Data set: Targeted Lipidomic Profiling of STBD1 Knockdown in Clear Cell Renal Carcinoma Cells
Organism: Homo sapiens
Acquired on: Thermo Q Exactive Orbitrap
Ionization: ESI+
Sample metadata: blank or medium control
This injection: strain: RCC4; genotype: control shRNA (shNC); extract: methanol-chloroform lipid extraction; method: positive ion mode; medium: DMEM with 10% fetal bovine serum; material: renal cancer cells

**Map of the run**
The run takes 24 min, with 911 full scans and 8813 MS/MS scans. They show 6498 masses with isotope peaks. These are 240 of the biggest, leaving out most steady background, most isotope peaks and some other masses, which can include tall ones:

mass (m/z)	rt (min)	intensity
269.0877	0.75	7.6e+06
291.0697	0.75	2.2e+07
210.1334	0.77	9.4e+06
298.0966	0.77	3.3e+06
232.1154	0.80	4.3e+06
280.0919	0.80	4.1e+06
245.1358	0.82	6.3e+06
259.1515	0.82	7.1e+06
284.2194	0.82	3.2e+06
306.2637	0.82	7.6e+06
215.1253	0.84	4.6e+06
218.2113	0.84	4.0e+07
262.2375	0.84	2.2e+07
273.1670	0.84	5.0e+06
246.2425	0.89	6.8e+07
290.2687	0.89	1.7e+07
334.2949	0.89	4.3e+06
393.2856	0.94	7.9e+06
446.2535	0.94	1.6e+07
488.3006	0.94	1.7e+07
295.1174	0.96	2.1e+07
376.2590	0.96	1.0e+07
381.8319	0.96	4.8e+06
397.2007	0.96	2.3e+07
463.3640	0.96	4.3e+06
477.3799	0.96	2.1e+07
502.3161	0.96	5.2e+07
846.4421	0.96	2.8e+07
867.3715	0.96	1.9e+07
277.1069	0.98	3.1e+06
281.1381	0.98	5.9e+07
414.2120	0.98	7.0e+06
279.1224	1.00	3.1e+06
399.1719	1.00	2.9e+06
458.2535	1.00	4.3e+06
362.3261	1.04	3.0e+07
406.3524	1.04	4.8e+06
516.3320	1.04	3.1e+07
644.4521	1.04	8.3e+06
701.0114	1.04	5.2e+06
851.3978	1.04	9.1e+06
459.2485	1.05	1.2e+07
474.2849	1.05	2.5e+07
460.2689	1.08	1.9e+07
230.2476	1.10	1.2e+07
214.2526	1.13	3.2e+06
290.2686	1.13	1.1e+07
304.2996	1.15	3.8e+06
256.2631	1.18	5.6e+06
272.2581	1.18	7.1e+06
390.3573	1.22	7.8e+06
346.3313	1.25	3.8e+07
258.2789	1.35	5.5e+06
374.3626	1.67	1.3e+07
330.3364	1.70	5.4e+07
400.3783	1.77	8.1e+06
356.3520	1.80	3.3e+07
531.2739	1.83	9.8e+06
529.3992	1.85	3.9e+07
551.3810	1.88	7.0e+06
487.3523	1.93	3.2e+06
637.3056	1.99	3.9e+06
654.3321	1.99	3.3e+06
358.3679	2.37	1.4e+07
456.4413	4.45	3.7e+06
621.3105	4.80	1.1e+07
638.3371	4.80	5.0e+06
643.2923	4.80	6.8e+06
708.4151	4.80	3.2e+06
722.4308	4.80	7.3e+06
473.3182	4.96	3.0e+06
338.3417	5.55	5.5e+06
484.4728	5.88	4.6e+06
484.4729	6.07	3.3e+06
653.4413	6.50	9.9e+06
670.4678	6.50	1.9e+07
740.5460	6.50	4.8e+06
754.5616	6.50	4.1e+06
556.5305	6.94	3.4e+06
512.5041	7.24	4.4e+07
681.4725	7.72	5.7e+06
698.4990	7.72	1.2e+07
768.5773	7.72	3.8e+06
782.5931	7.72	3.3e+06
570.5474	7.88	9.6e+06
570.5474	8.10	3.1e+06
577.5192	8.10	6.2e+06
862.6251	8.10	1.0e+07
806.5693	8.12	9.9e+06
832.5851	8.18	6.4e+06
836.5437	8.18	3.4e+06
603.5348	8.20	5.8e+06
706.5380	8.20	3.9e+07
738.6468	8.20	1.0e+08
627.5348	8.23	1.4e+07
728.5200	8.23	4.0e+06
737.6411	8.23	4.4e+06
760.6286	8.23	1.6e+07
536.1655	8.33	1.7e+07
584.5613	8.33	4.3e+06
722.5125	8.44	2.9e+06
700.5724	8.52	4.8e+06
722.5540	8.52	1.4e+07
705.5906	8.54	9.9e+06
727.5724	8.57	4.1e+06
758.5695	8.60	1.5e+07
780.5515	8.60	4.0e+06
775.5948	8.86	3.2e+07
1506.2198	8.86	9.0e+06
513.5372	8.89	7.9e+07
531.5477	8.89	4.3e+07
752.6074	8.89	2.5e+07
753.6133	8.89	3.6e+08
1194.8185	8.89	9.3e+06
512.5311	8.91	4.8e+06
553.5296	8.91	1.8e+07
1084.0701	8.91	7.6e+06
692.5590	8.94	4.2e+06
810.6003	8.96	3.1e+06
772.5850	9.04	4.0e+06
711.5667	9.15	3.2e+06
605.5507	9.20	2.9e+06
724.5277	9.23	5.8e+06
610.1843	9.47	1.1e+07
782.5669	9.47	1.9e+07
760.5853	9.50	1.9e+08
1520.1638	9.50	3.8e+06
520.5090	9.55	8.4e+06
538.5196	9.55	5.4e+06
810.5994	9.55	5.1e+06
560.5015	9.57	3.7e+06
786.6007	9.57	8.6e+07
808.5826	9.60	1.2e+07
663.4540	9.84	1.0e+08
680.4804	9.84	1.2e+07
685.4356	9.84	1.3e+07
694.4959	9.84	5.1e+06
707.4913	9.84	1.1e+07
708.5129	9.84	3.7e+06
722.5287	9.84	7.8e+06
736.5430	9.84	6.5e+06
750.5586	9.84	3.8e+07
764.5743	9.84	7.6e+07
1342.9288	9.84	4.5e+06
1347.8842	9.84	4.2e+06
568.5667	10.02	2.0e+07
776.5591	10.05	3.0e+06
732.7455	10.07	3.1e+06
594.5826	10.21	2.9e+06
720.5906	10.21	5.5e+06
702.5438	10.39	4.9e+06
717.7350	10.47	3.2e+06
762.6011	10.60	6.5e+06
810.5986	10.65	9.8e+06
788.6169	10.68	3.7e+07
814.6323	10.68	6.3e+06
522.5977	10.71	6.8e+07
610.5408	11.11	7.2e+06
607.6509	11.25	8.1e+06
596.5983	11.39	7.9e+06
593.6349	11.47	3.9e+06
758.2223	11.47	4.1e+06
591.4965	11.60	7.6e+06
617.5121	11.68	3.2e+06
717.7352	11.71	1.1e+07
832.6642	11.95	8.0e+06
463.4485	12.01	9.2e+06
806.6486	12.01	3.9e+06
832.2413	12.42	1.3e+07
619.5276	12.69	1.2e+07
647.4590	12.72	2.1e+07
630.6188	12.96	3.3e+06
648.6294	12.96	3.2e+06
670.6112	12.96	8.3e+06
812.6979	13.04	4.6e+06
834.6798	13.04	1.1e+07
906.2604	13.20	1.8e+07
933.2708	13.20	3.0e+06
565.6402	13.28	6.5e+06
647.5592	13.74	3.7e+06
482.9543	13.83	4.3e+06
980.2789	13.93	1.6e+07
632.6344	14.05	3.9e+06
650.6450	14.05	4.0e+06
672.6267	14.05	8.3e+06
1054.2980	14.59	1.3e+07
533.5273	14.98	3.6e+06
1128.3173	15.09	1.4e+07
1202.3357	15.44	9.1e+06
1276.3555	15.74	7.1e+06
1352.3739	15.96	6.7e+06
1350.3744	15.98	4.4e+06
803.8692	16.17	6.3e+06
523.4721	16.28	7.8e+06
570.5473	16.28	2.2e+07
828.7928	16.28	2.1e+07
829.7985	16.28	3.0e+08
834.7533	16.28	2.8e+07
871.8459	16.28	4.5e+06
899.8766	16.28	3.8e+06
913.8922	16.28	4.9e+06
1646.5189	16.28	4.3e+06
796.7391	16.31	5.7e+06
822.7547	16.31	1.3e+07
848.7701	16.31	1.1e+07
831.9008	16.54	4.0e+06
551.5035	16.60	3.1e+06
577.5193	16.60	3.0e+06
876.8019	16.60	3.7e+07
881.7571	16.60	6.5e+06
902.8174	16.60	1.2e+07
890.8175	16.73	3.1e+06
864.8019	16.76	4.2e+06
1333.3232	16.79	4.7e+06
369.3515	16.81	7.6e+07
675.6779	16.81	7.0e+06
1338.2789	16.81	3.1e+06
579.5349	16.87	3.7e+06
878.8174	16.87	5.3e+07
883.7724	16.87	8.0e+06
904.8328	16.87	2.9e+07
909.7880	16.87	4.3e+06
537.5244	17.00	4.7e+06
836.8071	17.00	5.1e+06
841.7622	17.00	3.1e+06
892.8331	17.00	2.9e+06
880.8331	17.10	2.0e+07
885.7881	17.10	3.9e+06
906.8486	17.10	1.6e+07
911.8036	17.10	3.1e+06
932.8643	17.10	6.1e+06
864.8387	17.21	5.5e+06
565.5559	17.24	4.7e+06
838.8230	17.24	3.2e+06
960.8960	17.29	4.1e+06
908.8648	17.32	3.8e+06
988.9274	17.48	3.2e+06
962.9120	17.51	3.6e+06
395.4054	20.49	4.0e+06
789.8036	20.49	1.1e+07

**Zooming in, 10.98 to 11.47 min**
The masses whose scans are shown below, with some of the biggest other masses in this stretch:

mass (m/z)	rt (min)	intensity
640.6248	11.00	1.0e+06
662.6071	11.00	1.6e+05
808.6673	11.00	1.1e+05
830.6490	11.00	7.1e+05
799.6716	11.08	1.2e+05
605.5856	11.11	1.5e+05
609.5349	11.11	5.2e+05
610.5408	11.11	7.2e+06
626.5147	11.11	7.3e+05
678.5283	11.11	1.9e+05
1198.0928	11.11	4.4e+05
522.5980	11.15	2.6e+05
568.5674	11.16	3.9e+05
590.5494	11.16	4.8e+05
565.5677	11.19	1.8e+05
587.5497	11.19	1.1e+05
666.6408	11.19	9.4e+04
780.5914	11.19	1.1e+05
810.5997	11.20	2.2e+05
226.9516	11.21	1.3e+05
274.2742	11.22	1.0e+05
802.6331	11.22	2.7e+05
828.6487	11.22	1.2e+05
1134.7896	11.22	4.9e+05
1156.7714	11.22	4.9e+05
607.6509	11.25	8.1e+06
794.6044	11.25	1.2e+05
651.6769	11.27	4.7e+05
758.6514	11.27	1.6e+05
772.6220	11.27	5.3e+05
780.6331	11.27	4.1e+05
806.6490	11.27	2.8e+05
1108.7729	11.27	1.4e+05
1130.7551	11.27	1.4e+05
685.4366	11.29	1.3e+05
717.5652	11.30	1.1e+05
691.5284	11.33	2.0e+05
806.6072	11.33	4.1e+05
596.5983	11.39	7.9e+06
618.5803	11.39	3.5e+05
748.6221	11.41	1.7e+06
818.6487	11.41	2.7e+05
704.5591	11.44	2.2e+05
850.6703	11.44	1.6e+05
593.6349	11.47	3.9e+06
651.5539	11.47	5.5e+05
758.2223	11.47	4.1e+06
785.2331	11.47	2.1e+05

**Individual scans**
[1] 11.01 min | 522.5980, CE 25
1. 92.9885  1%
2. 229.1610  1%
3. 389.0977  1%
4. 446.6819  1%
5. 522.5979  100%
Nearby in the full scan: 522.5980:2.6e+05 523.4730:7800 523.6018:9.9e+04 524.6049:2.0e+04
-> Best ion formula, uncertain: C36H76N+.

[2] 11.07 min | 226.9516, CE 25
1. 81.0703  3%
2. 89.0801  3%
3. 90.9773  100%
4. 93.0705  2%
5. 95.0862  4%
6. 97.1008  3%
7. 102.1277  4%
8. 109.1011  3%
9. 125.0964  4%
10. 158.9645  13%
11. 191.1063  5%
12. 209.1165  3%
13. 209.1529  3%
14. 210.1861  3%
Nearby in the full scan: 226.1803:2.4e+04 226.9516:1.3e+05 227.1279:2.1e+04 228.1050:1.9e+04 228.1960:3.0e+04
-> Reads as salt cluster ion. (p = 0.97)

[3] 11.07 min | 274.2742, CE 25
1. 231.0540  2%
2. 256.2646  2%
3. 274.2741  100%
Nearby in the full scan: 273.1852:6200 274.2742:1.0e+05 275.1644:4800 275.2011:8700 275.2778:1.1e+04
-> Best ion formula, uncertain: C16H36NO2+. This scan alone may not settle the call.

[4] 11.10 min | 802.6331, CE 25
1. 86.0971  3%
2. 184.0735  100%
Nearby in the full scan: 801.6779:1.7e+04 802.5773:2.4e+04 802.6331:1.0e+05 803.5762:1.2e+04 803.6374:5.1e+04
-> PC 37:1, C45H88NO8P, [M+H]+; phosphatidylcholine by its class-specific fragments.
Fragment ions: 184.0735: C5H15NO4P+

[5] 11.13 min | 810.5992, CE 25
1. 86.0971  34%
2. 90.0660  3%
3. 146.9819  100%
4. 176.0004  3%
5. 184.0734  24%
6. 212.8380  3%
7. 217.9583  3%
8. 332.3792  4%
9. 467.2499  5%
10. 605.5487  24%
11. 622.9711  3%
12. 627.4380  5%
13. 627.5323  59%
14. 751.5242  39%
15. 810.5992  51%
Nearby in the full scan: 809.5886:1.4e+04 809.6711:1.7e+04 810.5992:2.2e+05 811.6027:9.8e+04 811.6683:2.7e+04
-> Lipid PC 36:1 (C44H86NO8P, [M+Na]+); chains and positions are not fixed. This ion alone may not settle the call. (p = 0.92).
Fragment ions: 810.5992: C44H86NNaO8P+ precursor; 627.4380: C33H65NaO7P+ loss of C11H21NO; 146.9819: C2H5NaO4P+; 86.0971: C5H12N+

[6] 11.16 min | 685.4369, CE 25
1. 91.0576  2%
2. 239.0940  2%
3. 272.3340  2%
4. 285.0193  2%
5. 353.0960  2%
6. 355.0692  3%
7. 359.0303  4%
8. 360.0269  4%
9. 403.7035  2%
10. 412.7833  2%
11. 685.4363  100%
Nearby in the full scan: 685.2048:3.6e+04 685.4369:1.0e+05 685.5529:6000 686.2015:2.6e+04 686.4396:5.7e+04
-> Ion formula C42H63NaO4P+; adduct and structure open. This ion alone may not settle the call.

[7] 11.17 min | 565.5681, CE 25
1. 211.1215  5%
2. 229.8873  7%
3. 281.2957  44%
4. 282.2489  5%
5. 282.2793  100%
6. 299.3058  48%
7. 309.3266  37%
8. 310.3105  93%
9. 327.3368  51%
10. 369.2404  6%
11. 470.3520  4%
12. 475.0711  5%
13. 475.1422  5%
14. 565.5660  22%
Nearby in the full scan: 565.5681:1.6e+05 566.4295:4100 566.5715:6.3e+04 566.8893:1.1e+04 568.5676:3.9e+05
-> Best ion formula, uncertain: C36H73N2O2+. This spectrum alone may not be enough to confirm it.

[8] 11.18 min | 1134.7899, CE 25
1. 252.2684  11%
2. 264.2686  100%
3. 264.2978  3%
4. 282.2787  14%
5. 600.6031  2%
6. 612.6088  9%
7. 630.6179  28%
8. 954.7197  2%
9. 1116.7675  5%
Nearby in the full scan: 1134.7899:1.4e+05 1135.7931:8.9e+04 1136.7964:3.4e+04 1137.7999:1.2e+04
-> Best ion formula, uncertain: C60H112NO18+. This ion alone may not settle the call.

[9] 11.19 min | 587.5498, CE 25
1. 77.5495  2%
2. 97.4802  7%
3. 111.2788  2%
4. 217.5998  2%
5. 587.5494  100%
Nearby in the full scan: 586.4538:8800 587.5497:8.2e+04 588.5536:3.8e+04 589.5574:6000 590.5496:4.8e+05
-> Ion formula C36H72N2NaO2+; adduct and structure open. This ion alone may not settle the call.

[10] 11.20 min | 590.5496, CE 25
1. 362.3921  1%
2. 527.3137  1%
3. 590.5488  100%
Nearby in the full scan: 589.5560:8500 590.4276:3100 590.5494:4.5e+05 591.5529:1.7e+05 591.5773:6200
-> Likely the lipid Cer 36:0;O2 (C36H73NO3, [M+Na]+). This ion alone may not settle the call. (p = 0.87)

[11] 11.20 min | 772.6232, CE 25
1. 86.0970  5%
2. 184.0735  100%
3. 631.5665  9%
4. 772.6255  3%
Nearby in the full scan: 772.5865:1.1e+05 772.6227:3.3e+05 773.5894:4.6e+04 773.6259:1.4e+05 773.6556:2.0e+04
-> Lipid PC O-36:2 (C44H86NO7P, [M+H]+); chains and positions are not fixed. (p = 0.96).
Fragment ions: 772.6255: C44H87NO7P+ precursor; 184.0735: C5H15NO4P+; 86.0970: C5H12N+

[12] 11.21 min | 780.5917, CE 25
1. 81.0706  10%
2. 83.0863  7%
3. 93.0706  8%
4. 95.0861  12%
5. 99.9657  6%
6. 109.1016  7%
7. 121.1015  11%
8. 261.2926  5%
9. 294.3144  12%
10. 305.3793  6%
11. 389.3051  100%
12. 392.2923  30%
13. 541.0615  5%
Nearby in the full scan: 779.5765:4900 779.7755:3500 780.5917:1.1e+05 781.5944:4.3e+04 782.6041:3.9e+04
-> Ion formula C45H83NO7P+; adduct and structure open.

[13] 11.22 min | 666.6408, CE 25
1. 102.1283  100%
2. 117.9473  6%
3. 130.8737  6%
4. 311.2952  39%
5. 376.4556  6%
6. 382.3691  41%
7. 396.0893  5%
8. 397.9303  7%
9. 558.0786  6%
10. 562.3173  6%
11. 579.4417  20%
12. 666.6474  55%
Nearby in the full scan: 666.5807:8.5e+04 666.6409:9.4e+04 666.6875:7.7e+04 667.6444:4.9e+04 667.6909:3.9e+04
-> Ranked ion formulas (unconfirmed): C42H84NO4+, score 0.87. Under C42H84NO4+: assigned product ions: 382.3691 C24H48NO2+, 311.2952 C20H39O2+, 102.1283 C6H16N+. The spectrum may be mixed.

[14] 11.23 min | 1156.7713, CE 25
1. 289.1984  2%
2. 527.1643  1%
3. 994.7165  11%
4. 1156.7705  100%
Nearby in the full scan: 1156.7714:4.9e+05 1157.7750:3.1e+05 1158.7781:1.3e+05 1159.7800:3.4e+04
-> Best ion formula, uncertain: C60H111NNaO18+. This scan alone may not settle the call. (p = 0.70).
Ranked candidates for C60H111NO18 [M+Na]+: 0.11 CCCCCCCCC=CCCCCCCCCCCCCCC(=O)NC(COC1OC(CO)C(OC2OC(CO)C(OC3OC(CO)C(O)C(O)C3O)C(O)C2O)C(O)C1O)C(O)C=CCCCCCCCCCCCCC; 0.09 iGb3Cer d18:1/24:1, CCCCCCCCC=CCCCCCCCCCCCCCC(=O)NC(COC1OC(CO)C(OC2OC(CO)C(O)C(OC3OC(CO)C(O)C(O)C3O)C2O)C(O)C1O)C(O)C=CCCCCCCCCCCCCC; 0.03 CCCC=CCCC=CC(O)C(COC1OC(CO)C(OC2OC(CO)C(OC3OC(CO)C(O)C(O)C3O)C(O)C2O)C(O)C1O)NC(=O)CCCCCCCCCCCCCCCCCCCCCCCCCCCCC; 0.77 other

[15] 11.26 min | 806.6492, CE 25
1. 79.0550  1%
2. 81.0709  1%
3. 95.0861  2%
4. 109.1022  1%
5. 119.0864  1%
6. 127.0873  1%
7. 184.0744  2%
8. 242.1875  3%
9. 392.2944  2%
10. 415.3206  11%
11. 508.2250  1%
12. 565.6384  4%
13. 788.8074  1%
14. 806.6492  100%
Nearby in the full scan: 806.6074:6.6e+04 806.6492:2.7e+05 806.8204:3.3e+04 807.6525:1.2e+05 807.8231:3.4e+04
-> Likely the lipid HexCer 40:1;O2 (C46H89NO8, [M+Na]+). This ion alone may not settle the call. (p = 0.87).
Fragment ions: 806.6492: C46H89NNaO8+ precursor; 415.3206: C25H44NaO3+; 119.0864: C9H11+; 109.1022: C8H13+; 95.0861: C7H11+; 81.0709: C6H9+; 79.0550: C6H7+

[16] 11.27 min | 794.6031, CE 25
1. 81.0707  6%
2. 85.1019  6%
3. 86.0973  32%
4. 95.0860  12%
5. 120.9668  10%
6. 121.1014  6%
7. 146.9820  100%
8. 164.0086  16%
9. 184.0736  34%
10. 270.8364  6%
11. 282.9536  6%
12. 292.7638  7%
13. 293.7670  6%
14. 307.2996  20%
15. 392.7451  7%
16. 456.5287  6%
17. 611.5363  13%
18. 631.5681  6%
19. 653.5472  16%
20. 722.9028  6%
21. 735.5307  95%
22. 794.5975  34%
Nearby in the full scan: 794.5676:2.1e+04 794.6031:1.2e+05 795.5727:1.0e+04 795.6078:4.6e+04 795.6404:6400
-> Elutes with scan 11, and together they fit one molecule, C44H86NO7P, as [M+H]+ there and [M+Na]+ here. So this ion is probably C44H86NNaO7P+.
Fragment ions: 307.2996: C19H40NaO+; 164.0086: C2H8NNaO4P+; 146.9820: C2H5NaO4P+; 121.1014: C9H13+; 95.0860: C7H11+; 86.0973: C5H12N+; 85.1019: C6H13+; 81.0707: C6H9+

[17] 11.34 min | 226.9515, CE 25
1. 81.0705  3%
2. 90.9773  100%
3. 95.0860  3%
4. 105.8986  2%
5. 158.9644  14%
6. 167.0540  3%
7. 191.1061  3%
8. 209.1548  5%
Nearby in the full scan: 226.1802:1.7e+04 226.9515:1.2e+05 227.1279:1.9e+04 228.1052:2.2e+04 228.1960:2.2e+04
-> Reads as salt cluster ion. (p = 0.97)

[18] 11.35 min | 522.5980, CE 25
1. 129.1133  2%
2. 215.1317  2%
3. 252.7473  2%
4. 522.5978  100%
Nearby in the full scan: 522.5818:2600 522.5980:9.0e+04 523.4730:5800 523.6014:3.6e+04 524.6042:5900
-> Best ion formula, uncertain: C36H76N+.

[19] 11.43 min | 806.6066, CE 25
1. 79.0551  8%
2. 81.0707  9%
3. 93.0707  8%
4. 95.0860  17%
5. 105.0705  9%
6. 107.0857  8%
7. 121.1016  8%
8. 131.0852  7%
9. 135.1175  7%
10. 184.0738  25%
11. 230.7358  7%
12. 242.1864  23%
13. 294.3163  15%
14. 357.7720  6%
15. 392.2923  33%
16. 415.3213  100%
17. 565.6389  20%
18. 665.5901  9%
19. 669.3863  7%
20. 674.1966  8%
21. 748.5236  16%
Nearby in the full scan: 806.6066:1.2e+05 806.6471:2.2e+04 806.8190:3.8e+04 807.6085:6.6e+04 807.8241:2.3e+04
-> Ion formula C47H85NO7P+; adduct and structure open.

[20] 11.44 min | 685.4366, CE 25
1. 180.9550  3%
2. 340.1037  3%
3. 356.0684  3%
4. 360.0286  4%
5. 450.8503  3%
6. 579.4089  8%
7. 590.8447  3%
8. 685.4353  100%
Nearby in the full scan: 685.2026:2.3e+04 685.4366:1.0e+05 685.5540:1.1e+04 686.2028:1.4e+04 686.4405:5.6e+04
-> Ion formula C42H63NaO4P+; adduct and structure open. This ion alone may not settle the call.

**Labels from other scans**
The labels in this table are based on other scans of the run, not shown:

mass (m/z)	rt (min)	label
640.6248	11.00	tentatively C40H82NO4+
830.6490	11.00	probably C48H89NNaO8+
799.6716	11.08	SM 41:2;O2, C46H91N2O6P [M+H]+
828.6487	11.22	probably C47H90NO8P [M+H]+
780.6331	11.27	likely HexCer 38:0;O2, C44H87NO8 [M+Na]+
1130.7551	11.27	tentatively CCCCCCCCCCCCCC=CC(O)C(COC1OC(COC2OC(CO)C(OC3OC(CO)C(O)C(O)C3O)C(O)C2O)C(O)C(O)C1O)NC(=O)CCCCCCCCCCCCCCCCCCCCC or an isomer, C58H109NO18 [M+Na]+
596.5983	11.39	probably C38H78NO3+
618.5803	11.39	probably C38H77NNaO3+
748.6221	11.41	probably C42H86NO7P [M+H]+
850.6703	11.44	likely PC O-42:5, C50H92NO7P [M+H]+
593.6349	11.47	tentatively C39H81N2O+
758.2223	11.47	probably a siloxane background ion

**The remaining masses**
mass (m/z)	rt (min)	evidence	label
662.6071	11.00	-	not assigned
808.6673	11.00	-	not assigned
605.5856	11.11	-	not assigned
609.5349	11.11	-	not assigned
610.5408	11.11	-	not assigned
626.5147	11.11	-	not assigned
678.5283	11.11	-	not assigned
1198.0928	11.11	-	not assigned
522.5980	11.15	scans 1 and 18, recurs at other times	tentatively C36H76N+ (perhaps background, or a peak's tail)
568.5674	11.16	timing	probably [M+H]+ of the molecule that gives 590.5494 (likely Cer 36:0;O2)
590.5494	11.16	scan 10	likely Cer 36:0;O2, C36H73NO3 [M+Na]+
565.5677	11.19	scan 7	tentatively C36H73N2O2+
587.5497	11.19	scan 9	probably C36H72N2NaO2+
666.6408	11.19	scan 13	not assigned
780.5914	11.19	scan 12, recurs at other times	probably C45H83NO7P+ (perhaps background, or a peak's tail)
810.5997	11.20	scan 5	likely PC 36:1, C44H86NO8P [M+Na]+
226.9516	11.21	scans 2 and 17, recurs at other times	probably a salt cluster ion (perhaps background, or a peak's tail)
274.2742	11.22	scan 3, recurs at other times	tentatively C16H36NO2+ (perhaps background, or a peak's tail)
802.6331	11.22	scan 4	PC 37:1, C45H88NO8P [M+H]+
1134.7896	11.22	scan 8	tentatively C60H112NO18+
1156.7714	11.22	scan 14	tentatively C60H111NNaO18+
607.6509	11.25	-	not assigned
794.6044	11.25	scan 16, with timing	probably [M+Na]+ of the molecule that gives 772.6220 (PC O-36:2)
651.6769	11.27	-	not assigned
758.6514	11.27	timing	probably [M+H]+ of the molecule that gives 780.6331 (likely HexCer 38:0;O2)
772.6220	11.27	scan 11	PC O-36:2, C44H86NO7P [M+H]+
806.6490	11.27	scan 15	likely HexCer 40:1;O2, C46H89NO8 [M+Na]+
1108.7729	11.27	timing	probably [M+H]+ of the molecule that gives 1130.7551 (C58H109NO18)
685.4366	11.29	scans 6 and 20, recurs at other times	probably C42H63NaO4P+ (perhaps background, or a peak's tail)
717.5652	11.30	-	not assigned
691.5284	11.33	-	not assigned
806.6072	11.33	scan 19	probably C47H85NO7P+
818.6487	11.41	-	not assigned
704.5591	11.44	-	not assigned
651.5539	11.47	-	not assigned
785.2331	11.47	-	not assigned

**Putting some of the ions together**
- At 11.16 min, 2 masses probably come from one molecule, likely Cer 36:0;O2 (C36H73NO3): 590.5494 [M+Na]+ and 568.5674 [M+H]+.
- At 11.27 min, 2 masses probably come from one molecule, PC O-36:2 (C44H86NO7P): 772.6220 [M+H]+ and 794.6044 [M+Na]+.
- At 11.27 min, 2 masses probably come from one molecule, likely HexCer 38:0;O2 (C44H87NO8): 780.6331 [M+Na]+ and 758.6514 [M+H]+.
- At 11.27 min, 2 masses probably come from one molecule, tentatively CCCCCCCCCCCCCC=CC(O)C(COC1OC(COC2OC(CO)C(OC3OC(CO)C(O)C(O)C3O)C(O)C2O)C(O)C(O)C1O)NC(=O)CCCCCCCCCCCCCCCCCCCCC or an isomer (C58H109NO18): 1130.7551 [M+Na]+ and 1108.7729 [M+H]+.